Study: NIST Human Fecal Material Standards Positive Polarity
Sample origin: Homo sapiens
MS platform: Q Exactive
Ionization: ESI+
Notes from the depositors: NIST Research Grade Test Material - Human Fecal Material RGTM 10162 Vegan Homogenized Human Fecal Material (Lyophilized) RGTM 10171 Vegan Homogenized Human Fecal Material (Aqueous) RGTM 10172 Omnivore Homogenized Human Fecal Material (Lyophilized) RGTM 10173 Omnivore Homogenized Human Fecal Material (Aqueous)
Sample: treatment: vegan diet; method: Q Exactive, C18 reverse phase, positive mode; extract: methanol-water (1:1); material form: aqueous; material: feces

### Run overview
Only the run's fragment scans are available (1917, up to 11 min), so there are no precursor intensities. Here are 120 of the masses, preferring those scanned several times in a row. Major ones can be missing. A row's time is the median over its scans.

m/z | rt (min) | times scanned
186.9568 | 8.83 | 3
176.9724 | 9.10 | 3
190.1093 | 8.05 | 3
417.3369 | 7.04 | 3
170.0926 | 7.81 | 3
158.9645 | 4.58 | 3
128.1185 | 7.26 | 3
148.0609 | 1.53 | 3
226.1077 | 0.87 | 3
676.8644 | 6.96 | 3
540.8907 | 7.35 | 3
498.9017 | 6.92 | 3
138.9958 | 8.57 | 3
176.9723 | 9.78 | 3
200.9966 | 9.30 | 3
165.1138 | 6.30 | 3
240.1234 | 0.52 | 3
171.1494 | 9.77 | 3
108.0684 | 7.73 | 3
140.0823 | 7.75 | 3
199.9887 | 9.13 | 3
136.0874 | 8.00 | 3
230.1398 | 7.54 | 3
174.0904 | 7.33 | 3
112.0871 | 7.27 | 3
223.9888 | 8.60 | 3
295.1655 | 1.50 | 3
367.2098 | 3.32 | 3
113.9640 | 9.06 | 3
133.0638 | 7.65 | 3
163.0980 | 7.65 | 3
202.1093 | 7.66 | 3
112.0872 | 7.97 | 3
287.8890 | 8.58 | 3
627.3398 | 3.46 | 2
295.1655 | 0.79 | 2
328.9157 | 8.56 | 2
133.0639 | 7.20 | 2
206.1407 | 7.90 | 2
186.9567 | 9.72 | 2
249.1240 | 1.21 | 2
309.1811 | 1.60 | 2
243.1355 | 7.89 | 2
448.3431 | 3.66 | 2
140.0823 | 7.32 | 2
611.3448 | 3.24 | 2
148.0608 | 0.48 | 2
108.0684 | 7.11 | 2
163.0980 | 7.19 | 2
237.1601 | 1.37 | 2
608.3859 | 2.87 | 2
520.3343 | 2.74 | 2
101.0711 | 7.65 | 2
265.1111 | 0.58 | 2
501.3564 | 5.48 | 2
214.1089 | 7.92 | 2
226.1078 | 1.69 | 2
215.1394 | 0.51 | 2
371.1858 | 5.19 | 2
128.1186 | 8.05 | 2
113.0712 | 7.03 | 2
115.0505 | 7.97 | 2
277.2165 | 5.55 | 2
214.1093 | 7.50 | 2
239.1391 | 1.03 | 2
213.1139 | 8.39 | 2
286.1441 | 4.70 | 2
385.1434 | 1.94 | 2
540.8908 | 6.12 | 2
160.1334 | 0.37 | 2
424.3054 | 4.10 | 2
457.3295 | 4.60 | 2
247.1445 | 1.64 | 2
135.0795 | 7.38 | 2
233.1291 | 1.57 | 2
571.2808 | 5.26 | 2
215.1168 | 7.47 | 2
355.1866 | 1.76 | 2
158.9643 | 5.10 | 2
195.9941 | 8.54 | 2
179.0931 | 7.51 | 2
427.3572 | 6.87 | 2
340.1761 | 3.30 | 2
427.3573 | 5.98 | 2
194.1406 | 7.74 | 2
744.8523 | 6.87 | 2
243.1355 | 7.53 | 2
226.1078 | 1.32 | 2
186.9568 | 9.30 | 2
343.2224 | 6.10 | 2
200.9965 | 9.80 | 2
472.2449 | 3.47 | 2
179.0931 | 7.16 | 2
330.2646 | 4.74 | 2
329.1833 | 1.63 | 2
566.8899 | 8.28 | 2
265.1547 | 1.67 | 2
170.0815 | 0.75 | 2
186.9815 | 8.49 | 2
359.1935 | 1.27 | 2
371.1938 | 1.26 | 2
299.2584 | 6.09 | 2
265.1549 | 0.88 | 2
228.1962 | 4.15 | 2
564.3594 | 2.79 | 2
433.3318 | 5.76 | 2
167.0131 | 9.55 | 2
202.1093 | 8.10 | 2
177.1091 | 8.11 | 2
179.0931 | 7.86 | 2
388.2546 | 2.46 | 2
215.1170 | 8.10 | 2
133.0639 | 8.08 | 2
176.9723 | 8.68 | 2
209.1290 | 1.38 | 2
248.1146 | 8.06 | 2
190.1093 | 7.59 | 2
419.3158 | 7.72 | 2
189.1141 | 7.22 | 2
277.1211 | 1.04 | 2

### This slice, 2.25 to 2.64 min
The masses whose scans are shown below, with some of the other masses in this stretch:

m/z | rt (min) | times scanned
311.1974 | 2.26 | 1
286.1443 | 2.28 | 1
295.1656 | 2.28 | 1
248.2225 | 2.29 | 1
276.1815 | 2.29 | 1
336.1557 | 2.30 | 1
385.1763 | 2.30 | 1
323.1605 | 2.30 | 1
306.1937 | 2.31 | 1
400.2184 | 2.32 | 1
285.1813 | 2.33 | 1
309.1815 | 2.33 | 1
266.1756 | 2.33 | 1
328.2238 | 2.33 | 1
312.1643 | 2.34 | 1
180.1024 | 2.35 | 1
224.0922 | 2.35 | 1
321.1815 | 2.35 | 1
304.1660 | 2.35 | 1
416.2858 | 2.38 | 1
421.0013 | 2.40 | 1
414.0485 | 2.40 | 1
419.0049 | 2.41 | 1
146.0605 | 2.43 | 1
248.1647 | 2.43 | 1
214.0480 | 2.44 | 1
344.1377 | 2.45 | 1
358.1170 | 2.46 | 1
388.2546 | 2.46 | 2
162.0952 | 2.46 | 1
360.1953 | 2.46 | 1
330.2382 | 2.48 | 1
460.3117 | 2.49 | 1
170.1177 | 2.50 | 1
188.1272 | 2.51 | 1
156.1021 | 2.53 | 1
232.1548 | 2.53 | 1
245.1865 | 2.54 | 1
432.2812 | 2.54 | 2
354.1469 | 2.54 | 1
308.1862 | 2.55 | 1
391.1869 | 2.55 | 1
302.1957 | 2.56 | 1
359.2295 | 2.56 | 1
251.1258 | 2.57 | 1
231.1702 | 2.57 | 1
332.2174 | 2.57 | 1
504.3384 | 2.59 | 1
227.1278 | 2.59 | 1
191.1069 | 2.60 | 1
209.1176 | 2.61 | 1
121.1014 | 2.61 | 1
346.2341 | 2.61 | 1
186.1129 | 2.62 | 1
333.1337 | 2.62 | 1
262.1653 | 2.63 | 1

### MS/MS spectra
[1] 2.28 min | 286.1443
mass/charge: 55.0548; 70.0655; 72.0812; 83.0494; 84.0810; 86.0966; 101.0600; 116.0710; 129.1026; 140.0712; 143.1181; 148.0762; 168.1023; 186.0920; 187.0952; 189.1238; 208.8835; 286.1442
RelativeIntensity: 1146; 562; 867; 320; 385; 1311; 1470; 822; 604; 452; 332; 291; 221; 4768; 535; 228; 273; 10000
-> Ion formula C17H20NO3+; adduct and structure open.
Fragment ions: 55.0548 C4H7+; 70.0655 C4H8N+; 72.0812 C4H10N+; 83.0494 C5H7O+; 84.0810 C5H10N+; 86.0966 C5H12N+; 101.0600 C5H9O2+ (loss of C12H11NO); 116.0710 C5H10NO2+ (loss of C12H10O); 140.0712 C7H10NO2+ (loss of C10H10O); 148.0762 C9H10NO+ (loss of C8H10O2); 168.1023 C9H14NO2+ (loss of C8H6O); 186.0920 C12H12NO+ (loss of C5H8O2); 286.1442 precursor

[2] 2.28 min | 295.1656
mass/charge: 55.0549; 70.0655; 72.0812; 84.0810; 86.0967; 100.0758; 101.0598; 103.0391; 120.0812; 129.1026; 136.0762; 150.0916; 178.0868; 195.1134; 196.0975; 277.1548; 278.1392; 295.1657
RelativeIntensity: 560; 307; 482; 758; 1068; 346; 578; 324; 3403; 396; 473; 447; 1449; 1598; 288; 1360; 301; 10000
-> Ion formula C15H23N2O4+; adduct and structure open.
Fragment ions: 55.0549 C4H7+; 70.0655 C4H8N+; 72.0812 C4H10N+; 84.0810 C5H10N+; 86.0967 C5H12N+; 100.0758 C5H10NO+ (loss of C10H13NO3); 101.0598 C5H9O2+ (loss of C10H14N2O2); 103.0391 C4H7O3+ (loss of C11H16N2O); 120.0812 C8H10N+ (loss of C7H13NO4); 129.1026 C6H13N2O+ (loss of C9H10O3); 136.0762 C8H10NO+ (loss of C7H13NO3); 150.0916 C9H12NO+ (loss of C6H11NO3); 178.0868 C10H12NO2+ (loss of C5H11NO2); 195.1134 C10H15N2O2+ (loss of C5H8O2); 196.0975 C10H14NO3+ (loss of C5H9NO); 277.1548 C15H21N2O3+ (loss of H2O); 278.1392 C15H20NO4+ (loss of NH3); 295.1657 precursor

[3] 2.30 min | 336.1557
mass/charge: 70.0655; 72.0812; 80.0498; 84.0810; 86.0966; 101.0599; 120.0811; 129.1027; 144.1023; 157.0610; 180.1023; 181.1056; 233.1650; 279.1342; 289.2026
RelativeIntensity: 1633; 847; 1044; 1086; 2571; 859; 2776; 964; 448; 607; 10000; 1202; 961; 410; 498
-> C16H22N3O5+ fits the precursor's mass; [M+H]+ of C16H21N3O5. Structure not assigned.
Fragment ions: 70.0655 C4H8N+; 72.0812 C4H10N+; 80.0498 C5H6N+; 84.0810 C5H10N+; 86.0966 C5H12N+; 101.0599 C5H9O2+; 120.0811 C8H10N+; 129.1027 C6H13N2O+; 144.1023 C7H14NO2+ (loss of C9H8N2O3); 157.0610 C6H9N2O3+ (loss of C10H13NO2); 180.1023 C10H14NO2+ (loss of C6H8N2O3); 233.1650 C14H21N2O+ (loss of C2HNO4); 279.1342 C14H19N2O4+ (loss of C2H3NO)

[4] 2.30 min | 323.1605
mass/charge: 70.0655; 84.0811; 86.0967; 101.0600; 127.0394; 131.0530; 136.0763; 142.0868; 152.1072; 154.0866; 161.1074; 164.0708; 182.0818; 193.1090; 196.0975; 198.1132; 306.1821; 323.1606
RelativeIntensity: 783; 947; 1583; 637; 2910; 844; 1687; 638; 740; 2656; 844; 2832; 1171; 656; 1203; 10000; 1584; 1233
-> Ion formula probably C16H23N2O5+.
Fragment ions: 70.0655 C4H8N+; 84.0811 C5H10N+; 86.0967 C5H12N+; 101.0600 C5H9O2+; 127.0394 C6H7O3+ (loss of C10H16N2O2); 136.0763 C8H10NO+ (loss of C8H13NO4); 142.0868 C7H12NO2+ (loss of C9H11NO3); 152.1072 C9H14NO+ (loss of C7H9NO4); 154.0866 C8H12NO2+ (loss of C8H11NO3); 161.1074 C10H13N2+ (loss of C6H10O5); 164.0708 C9H10NO2+ (loss of C7H13NO3); 182.0818 C9H12NO3+ (loss of C7H11NO2); 196.0975 C10H14NO3+ (loss of C6H9NO2); 198.1132 C10H16NO3+ (loss of C6H7NO2); 323.1606 precursor

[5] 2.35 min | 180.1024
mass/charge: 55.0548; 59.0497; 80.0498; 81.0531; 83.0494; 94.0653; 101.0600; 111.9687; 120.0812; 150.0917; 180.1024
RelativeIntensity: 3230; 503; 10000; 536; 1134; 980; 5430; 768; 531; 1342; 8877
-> Ion formula C10H14NO2+; adduct and structure open.
Fragment ions: 55.0548 C4H7+ (loss of C6H7NO2); 59.0497 C3H7O+ (loss of C7H7NO); 80.0498 C5H6N+ (loss of C5H8O2); 83.0494 C5H7O+ (loss of C5H7NO); 94.0653 C6H8N+ (loss of C4H6O2); 101.0600 C5H9O2+ (loss of C5H5N); 120.0812 C8H10N+ (loss of C2H4O2); 150.0917 C9H12NO+ (loss of CH2O); 180.1024 precursor
Candidates for C10H14NO2 [M]+, with the chance of each: 0.15 carboxybutylpyridinium, O=C(O)CCCC[n+]1ccccc1; 0.85 other

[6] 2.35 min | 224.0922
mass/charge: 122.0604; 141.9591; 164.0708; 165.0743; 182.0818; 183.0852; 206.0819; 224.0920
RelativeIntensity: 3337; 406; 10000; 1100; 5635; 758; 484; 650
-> Ion C11H14NO4+, likely [M+H]+ of C11H13NO4; structure open. Class: Phenylpropanoic acids.
Fragment ions: 122.0604 C7H8NO+ (loss of C4H6O3); 164.0708 C9H10NO2+ (loss of C2H4O2); 182.0818 C9H12NO3+ (loss of C2H2O); 206.0819 C11H12NO3+ (loss of H2O); 224.0920 precursor
Candidates for C11H13NO4 [M+H]+, with the chance of each: 0.26 3-(3-acetamido-4-hydroxyphenyl)propanoic acid, CC(=O)Nc1cc(CCC(=O)O)ccc1O; 0.74 other

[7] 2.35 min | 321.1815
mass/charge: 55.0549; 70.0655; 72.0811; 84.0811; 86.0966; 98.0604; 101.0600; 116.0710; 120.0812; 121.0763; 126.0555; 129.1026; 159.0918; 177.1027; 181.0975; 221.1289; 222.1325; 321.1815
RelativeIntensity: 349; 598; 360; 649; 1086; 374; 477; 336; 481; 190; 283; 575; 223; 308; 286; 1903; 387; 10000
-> Ion formula probably C17H25N2O4+. Another ion of the same compound would help confirm this.
Fragment ions: 55.0549 C4H7+; 70.0655 C4H8N+; 72.0811 C4H10N+; 84.0811 C5H10N+; 86.0966 C5H12N+; 98.0604 C5H8NO+; 101.0600 C5H9O2+; 116.0710 C5H10NO2+; 120.0812 C8H10N+; 121.0763 C7H9N2+; 126.0555 C6H8NO2+ (loss of C11H17NO2); 129.1026 C6H13N2O+ (loss of C11H12O3); 159.0918 C10H11N2+ (loss of C7H14O4); 177.1027 C10H13N2O+ (loss of C7H12O3); 181.0975 C9H13N2O2+ (loss of C8H12O2); 221.1289 C12H17N2O2+ (loss of C5H8O2); 321.1815 precursor

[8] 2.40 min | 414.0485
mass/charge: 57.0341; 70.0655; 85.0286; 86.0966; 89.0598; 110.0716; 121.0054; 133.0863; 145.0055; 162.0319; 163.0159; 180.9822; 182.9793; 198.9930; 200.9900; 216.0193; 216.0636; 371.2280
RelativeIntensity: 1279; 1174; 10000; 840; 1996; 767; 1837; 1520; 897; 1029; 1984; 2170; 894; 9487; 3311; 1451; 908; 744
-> [M+NH4]+ of C12H19Cl3O8; probably Sucralose, OCC1OC(OC2(CCl)OC(CCl)C(O)C2O)C(O)C(O)C1Cl or a near isomer. Class: Organooxygen compounds.
Fragment ions: 57.0341 C3H5O+; 85.0286 C4H5O2+; 89.0598 C4H9O2+; 121.0054 C4H6ClO2+; 133.0863 C6H13O3+; 145.0055 C6H6ClO2+; 162.0319 C6H9ClNO2+; 163.0159 C6H8ClO3+; 180.9822 C6H7Cl2O2+; 198.9930 C6H9Cl2O3+; 216.0193 C6H12Cl2NO3+ (loss of C6H11ClO5); 216.0636 C6H15ClNO5+ (loss of C6H8Cl2O3)
Candidates for C12H19Cl3O8 [M+NH4]+, with the chance of each: 0.45 Sucralose, OCC1OC(OC2(CCl)OC(CCl)C(O)C2O)C(O)C(O)C1Cl; 0.08 OCC1OC(CCl)(OC2OC(CCl)C(Cl)C(O)C2O)C(O)C1O; 0.06 OC1C(CCl)OC(OC2(CCl)OC(CCl)C(O)C2O)C(O)C1O; 0.05 OCC1(OC2OC(CCl)C(Cl)C(O)C2O)OC(CCl)C(O)C1O; 0.36 other

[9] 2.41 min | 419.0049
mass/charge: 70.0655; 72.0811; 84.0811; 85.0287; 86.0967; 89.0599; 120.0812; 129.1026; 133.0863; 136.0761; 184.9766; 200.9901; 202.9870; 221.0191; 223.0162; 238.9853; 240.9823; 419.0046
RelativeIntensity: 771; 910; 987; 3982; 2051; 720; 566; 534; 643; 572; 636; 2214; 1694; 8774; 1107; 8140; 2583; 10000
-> Comes out with scan 8, and together they fit one molecule, C12H19Cl3O8, as [M+NH4]+ there and [M+Na]+ here. Going by this scan only: Fragments with one fitting formula: 136.0761 C8H10NO+, 133.0863 C6H13O3+, 129.1026 C6H13N2O+, 120.0812 C8H10N+, 89.0599 C4H9O2+, 86.0967 C5H12N+, 85.0287 C4H5O2+, 84.0811 C5H10N+, 72.0811 C4H10N+, 70.0655 C4H8N+. Possible markers: 86.0967 (leucine or isoleucine immonium).

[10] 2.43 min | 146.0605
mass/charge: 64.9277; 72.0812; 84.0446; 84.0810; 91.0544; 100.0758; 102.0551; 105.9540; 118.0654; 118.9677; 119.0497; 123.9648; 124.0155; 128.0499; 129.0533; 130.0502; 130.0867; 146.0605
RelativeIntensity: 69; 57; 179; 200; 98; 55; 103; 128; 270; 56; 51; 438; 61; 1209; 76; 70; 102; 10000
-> Ion formula C9H8NO+; adduct and structure open.
Fragment ions: 91.0544 C7H7+ (loss of C2HNO); 118.0654 C8H8N+ (loss of CO); 119.0497 C8H7O+ (loss of HCN); 128.0499 C9H6N+ (loss of H2O); 146.0605 precursor

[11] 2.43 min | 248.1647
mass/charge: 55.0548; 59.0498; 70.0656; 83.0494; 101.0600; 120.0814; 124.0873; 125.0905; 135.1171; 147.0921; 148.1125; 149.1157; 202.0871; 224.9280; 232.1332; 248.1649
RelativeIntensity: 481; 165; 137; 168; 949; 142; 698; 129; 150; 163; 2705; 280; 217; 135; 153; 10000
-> Ion formula C15H22NO2+; adduct and structure open.
Fragment ions: 55.0548 C4H7+ (loss of C11H15NO2); 59.0498 C3H7O+ (loss of C12H15NO); 70.0656 C4H8N+ (loss of C11H14O2); 83.0494 C5H7O+ (loss of C10H15NO); 101.0600 C5H9O2+ (loss of C10H13N); 120.0814 C8H10N+ (loss of C7H12O2); 135.1171 C10H15+ (loss of C5H7NO2); 148.1125 C10H14N+ (loss of C5H8O2); 232.1332 C14H18NO2+ (loss of CH4); 248.1649 precursor

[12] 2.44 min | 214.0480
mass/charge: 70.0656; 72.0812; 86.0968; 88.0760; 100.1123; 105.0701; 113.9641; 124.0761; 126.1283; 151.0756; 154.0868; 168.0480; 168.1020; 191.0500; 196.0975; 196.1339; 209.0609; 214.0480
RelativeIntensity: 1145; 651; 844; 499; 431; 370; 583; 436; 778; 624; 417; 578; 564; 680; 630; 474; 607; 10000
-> Ion formula probably C10H9NNaO3+. Another ion of the same compound would help confirm this.

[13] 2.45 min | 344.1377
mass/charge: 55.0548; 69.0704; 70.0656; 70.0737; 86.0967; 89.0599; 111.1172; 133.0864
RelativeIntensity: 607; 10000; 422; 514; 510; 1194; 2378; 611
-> Fragments with one fitting formula: 133.0864 C6H13O3+, 111.1172 C8H15+, 89.0599 C4H9O2+, 86.0967 C5H12N+, 69.0704 C5H9+, 55.0548 C4H7+. Formula candidates: C12H26NO8S+, score 0.39.

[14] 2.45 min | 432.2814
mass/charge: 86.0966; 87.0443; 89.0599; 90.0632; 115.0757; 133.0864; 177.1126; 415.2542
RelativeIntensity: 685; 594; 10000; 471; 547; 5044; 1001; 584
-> [M+NH4]+ of C18H38O10, probably Nonaethylene glycol, OCCOCCOCCOCCOCCOCCOCCOCCOCCO. Class: Organooxygen compounds.
Fragment ions: 87.0443 C4H7O2+; 89.0599 C4H9O2+ (*CCOCCO); 115.0757 C6H11O2+; 133.0864 C6H13O3+ (*CCOCCOCCO); 177.1126 C8H17O4+ (*CCOCCOCCOCCO); 415.2542 C18H39O10+ (loss of NH3)
Candidates for C18H38O10 [M+NH4]+, with the chance of each: 0.86 Nonaethylene glycol, OCCOCCOCCOCCOCCOCCOCCOCCOCCO; 0.14 other

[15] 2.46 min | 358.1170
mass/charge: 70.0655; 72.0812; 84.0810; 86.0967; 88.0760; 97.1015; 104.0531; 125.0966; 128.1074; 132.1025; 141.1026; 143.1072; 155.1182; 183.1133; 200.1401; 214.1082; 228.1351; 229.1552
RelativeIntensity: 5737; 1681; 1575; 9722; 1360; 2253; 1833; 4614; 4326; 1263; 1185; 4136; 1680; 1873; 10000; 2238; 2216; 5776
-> Fragments with one fitting formula: 155.1182 C8H15N2O+, 143.1072 C8H15O2+, 141.1026 C7H13N2O+, 132.1025 C6H14NO2+, 128.1074 C7H14NO+, 125.0966 C8H13O+, 97.1015 C7H13+, 88.0760 C4H10NO+, 86.0967 C5H12N+, 84.0810 C5H10N+, 72.0812 C4H10N+, 70.0655 C4H8N+. Possible markers: 86.0967 (leucine or isoleucine immonium), 84.0810 (lysine or pipecolate immonium), 70.0655 (proline immonium). Formula candidates: C15H21ClN3O5+, score 0.25.

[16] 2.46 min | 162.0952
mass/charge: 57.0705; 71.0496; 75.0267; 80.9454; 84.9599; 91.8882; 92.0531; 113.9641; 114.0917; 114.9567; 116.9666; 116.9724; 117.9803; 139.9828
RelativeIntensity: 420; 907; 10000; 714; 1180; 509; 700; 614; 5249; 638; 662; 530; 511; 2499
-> [M+H]+ of C7H15NOS; best candidate, uncertain: N-(2-methylsulfanylethyl)butanamide, CCCC(=O)NCCSC. Class: Fatty Acyls.
Fragment ions: 57.0705 C4H9+ (loss of C3H7NOS); 71.0496 C4H7O+ (loss of C3H9NS); 75.0267 C3H7S+ (loss of C4H9NO); 92.0531 C3H10NS+ (loss of C4H6O); 114.0917 C6H12NO+ (loss of CH4S)
Candidates for C7H15NOS [M+H]+, with the chance of each: 0.66 N-(2-methylsulfanylethyl)butanamide, CCCC(=O)NCCSC; 0.34 other

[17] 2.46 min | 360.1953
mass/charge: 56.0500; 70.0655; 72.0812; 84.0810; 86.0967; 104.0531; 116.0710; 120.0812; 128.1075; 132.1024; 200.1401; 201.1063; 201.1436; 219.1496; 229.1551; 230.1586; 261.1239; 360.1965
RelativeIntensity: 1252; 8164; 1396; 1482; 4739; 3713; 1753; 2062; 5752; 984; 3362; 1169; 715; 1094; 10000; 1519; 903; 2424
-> Ion C16H30N3O4S+, likely [M+H]+ of C16H29N3O4S; structure open.
Fragment ions: 56.0500 C3H6N+; 70.0655 C4H8N+; 72.0812 C4H10N+; 84.0810 C5H10N+; 86.0967 C5H12N+; 104.0531 C4H10NS+; 116.0710 C5H10NO2+; 120.0812 C8H10N+; 128.1075 C7H14NO+; 132.1024 C6H14NO2+; 200.1401 C9H18N3O2+ (loss of C7H12O2S); 201.1063 C9H17N2OS+ (loss of C7H13NO3); 219.1496 C13H19N2O+; 229.1551 C11H21N2O3+ (loss of C5H9NOS); 360.1965 precursor

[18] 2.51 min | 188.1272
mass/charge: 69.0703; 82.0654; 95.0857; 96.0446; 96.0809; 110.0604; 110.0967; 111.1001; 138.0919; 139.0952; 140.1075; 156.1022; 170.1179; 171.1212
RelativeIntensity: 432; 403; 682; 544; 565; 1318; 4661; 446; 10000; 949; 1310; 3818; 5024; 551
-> Neutral losses: H2O to 170.1179, CH4O to 156.1022. Fragments with one fitting formula: 170.1179 C9H16NO2+, 156.1022 C8H14NO2+, 140.1075 C8H14NO+, 110.0967 C7H12N+, 96.0809 C6H10N+, 95.0857 C7H11+.

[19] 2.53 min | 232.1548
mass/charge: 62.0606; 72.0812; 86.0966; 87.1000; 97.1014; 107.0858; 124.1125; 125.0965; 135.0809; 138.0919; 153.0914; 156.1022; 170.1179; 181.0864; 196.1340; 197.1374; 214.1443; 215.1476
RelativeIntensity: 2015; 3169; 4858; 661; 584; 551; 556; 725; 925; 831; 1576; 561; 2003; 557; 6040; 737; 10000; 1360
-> Ion formula C11H22NO4+; adduct and structure open.
Fragment ions: 62.0606 C2H8NO+ (loss of C9H14O3); 72.0812 C4H10N+ (loss of C7H12O4); 86.0966 C5H12N+ (loss of C6H10O4); 97.1014 C7H13+ (loss of C4H9NO4); 107.0858 C8H11+; 124.1125 C8H14N+ (loss of C3H8O4); 125.0965 C8H13O+ (loss of C3H9NO3); 135.0809 C9H11O+; 138.0919 C8H12NO+; 153.0914 C9H13O2+; 156.1022 C8H14NO2+ (loss of C3H8O2); 170.1179 C9H16NO2+ (loss of C2H6O2); 196.1340 C11H18NO2+ (loss of 2 H2O); 214.1443 C11H20NO3+ (loss of H2O)

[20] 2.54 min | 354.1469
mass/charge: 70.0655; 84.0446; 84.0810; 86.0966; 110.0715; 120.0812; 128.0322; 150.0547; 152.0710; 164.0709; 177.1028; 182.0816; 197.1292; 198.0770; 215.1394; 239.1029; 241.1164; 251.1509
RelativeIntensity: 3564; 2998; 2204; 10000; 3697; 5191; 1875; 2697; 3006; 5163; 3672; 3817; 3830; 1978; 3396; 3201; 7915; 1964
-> Fragments with one fitting formula: 152.0710 C8H10NO2+, 120.0812 C8H10N+, 110.0715 C5H8N3+, 86.0966 C5H12N+, 84.0810 C5H10N+, 84.0446 C4H6NO+, 70.0655 C4H8N+. Possible markers: 120.0812 (phenylalanine immonium), 110.0715 (histidine immonium), 86.0966 (leucine or isoleucine immonium).

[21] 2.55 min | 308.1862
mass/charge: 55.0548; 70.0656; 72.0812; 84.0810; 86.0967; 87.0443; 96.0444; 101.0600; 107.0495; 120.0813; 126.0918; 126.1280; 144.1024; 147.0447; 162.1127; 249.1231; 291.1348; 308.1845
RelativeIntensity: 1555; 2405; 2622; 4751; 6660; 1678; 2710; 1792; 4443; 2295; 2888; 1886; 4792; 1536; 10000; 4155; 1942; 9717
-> Formula candidates: C17H26NO4+, score 0.78. If C17H26NO4+: fragments: 162.1127 C7H16NO3+, 147.0447 C9H7O2+, 144.1024 C7H14NO2+, 126.1280 C8H16N+, 126.0918 C7H12NO+, 120.0813 C8H10N+, 107.0495 C7H7O+, 101.0600 C5H9O2+, 96.0444 C5H6NO+, 87.0443 C4H7O2+, 86.0967 C5H12N+, 84.0810 C5H10N+, 72.0812 C4H10N+, 70.0656 C4H8N+, 55.0548 C4H7+.

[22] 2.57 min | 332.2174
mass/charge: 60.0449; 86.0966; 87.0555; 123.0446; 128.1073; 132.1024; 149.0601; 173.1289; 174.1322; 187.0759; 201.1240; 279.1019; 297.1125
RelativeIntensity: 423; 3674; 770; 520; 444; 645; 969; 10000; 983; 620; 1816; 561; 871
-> Ion C15H30N3O5+, likely [M+H]+ of C15H29N3O5; structure open. Class: Carboxylic acids and derivatives.
Fragment ions: 60.0449 C2H6NO+; 86.0966 C5H12N+; 87.0555 C3H7N2O+; 123.0446 C7H7O2+; 128.1073 C7H14NO+; 132.1024 C6H14NO2+; 149.0601 C9H9O2+; 173.1289 C8H17N2O2+ (loss of C7H13NO3); 201.1240 C9H17N2O3+ (loss of C6H13NO2)
Candidates for C15H29N3O5 [M+H]+, with the chance of each: 0.16 Ser-Ile-Ile, CCC(C)C(NC(=O)C(NC(=O)C(N)CO)C(C)CC)C(=O)O; 0.10 Ser-Ile-Leu, CCC(C)C(NC(=O)C(N)CO)C(=O)NC(CC(C)C)C(=O)O; 0.04 Ser-Leu-Leu, CC(C)CC(NC(=O)C(CC(C)C)NC(=O)C(N)CO)C(=O)O; 0.04 Ser-Leu-Ile, CCC(C)C(NC(=O)C(CC(C)C)NC(=O)C(N)CO)C(=O)O; 0.66 other

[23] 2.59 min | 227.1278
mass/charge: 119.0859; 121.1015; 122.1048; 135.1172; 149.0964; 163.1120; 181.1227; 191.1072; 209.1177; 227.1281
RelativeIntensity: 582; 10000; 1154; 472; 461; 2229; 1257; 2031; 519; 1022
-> Ion formula C12H19O4+; adduct and structure open.
Fragment ions: 119.0859 C9H11+ (loss of C3H8O4); 121.1015 C9H13+ (loss of C3H6O4); 135.1172 C10H15+ (loss of C2H4O4); 149.0964 C10H13O+ (loss of C2H6O3); 163.1120 C11H15O+ (loss of CH2O2 + H2O); 181.1227 C11H17O2+ (loss of CH2O2); 191.1072 C12H15O2+ (loss of 2 H2O); 209.1177 C12H17O3+ (loss of H2O); 227.1281 precursor

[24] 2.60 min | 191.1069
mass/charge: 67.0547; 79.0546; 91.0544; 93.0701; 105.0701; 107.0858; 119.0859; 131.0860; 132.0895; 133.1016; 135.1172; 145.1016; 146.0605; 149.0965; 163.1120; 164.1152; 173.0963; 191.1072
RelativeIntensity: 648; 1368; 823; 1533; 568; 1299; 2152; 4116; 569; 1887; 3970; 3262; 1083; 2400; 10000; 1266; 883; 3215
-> Ion formula C12H15O2+; adduct and structure open.
Fragment ions: 67.0547 C5H7+ (loss of C7H8O2); 79.0546 C6H7+ (loss of C6H8O2); 91.0544 C7H7+ (loss of C5H8O2); 93.0701 C7H9+ (loss of C5H6O2); 105.0701 C8H9+ (loss of C4H6O2); 107.0858 C8H11+ (loss of C4H4O2); 119.0859 C9H11+ (loss of C3H4O2); 131.0860 C10H11+ (loss of C2H4O2); 133.1016 C10H13+ (loss of C2H2O2); 135.1172 C10H15+ (loss of C2O2); 145.1016 C11H13+ (loss of CH2O2); 149.0965 C10H13O+ (loss of C2H2O); 163.1120 C11H15O+ (loss of CO); 173.0963 C12H13O+ (loss of H2O); 191.1072 precursor

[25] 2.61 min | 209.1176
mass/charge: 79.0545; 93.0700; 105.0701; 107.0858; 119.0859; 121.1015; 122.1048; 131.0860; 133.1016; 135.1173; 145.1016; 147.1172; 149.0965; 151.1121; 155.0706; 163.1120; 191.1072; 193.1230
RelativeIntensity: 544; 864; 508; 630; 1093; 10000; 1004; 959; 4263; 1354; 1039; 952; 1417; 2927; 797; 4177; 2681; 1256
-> Ion formula C12H17O3+; adduct and structure open.
Fragment ions: 79.0545 C6H7+ (loss of C6H10O3); 93.0700 C7H9+ (loss of C5H8O3); 105.0701 C8H9+ (loss of C4H8O3); 107.0858 C8H11+ (loss of C4H6O3); 119.0859 C9H11+ (loss of C3H6O3); 121.1015 C9H13+ (loss of C3H4O3); 131.0860 C10H11+ (loss of C2H6O3); 133.1016 C10H13+ (loss of C2H4O3); 135.1173 C10H15+ (loss of C2H2O3); 145.1016 C11H13+ (loss of CH2O2 + H2O); 147.1172 C11H15+ (loss of CH2O3); 149.0965 C10H13O+ (loss of C2H4O2); 151.1121 C10H15O+ (loss of C2H2O2); 155.0706 C8H11O3+ (loss of C4H6); 163.1120 C11H15O+ (loss of CH2O2); 191.1072 C12H15O2+ (loss of H2O)

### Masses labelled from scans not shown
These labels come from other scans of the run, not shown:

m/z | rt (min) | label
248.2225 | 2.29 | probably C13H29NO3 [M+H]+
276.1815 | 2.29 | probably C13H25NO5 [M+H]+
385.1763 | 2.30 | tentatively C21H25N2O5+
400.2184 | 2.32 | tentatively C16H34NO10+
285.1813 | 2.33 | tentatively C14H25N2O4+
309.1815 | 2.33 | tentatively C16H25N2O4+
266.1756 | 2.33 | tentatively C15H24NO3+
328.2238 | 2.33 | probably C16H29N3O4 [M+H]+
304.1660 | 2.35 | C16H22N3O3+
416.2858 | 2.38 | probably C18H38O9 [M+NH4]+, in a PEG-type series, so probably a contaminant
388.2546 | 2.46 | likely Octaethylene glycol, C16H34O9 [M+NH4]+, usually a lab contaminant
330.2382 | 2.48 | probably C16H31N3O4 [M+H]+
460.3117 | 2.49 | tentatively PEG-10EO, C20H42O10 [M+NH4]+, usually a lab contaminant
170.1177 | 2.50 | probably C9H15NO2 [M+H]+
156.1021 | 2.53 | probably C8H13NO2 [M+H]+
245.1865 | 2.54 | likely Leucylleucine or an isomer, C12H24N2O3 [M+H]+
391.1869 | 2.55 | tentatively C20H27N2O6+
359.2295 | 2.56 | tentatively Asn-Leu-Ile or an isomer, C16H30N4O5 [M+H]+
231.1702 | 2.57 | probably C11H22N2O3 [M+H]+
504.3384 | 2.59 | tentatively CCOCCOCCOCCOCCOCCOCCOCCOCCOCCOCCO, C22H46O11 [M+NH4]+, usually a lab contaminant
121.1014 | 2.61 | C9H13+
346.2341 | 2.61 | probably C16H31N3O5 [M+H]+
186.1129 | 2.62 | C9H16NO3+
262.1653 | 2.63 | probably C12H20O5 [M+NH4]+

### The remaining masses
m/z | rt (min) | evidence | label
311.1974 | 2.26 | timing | probably [M+H-NH3]+ of the molecule that gives 328.2238 (C16H29N3O4)
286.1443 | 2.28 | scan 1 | C17H20NO3+
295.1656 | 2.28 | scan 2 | C15H23N2O4+
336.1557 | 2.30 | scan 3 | probably C16H21N3O5 [M+H]+
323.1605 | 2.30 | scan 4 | tentatively C16H23N2O5+
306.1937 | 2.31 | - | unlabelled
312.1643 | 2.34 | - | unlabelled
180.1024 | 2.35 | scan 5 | C10H14NO2+
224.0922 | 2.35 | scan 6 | probably C11H13NO4 [M+H]+
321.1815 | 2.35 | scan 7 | tentatively C17H25N2O4+
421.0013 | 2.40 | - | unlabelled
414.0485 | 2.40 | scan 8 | likely Sucralose or an isomer, C12H19Cl3O8 [M+NH4]+
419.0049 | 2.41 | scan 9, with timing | probably [M+Na]+ of the molecule that gives 414.0485 (likely Sucralose or an isomer)
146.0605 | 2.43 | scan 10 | C9H8NO+
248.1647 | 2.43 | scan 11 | C15H22NO2+
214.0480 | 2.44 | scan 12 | tentatively C10H9NNaO3+
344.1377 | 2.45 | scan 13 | unlabelled
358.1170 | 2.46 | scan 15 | unlabelled
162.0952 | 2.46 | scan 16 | tentatively N-(2-methylsulfanylethyl)butanamide, C7H15NOS [M+H]+
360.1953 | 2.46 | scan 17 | probably C16H29N3O4S [M+H]+
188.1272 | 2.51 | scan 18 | unlabelled
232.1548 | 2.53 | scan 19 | C11H22NO4+
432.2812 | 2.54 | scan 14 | likely Nonaethylene glycol, C18H38O10 [M+NH4]+, usually a lab contaminant
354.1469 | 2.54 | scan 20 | unlabelled
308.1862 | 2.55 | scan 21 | unlabelled
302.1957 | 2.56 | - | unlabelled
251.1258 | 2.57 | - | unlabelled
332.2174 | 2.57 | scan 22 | probably C15H29N3O5 [M+H]+
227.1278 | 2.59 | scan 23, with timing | probably [M+H-H2O]+ of the molecule that gives 262.1653 (C12H20O5)
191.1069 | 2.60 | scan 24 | C12H15O2+
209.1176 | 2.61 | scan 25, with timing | probably [M+H-2H2O]+ of the molecule that gives 262.1653 (C12H20O5)
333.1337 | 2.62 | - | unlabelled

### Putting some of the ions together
- At 2.33 min, 2 masses probably come from one molecule, C16H29N3O4: 328.2238 [M+H]+ and 311.1974 [M+H-NH3]+.
- At 2.40 min, 2 masses probably come from one molecule, likely Sucralose or an isomer (C12H19Cl3O8): 414.0485 [M+NH4]+ and 419.0049 [M+Na]+.
- At 2.63 min, 3 masses probably come from one molecule, C12H20O5: 262.1653 [M+NH4]+, 227.1278 [M+H-H2O]+ and 209.1176 [M+H-2H2O]+.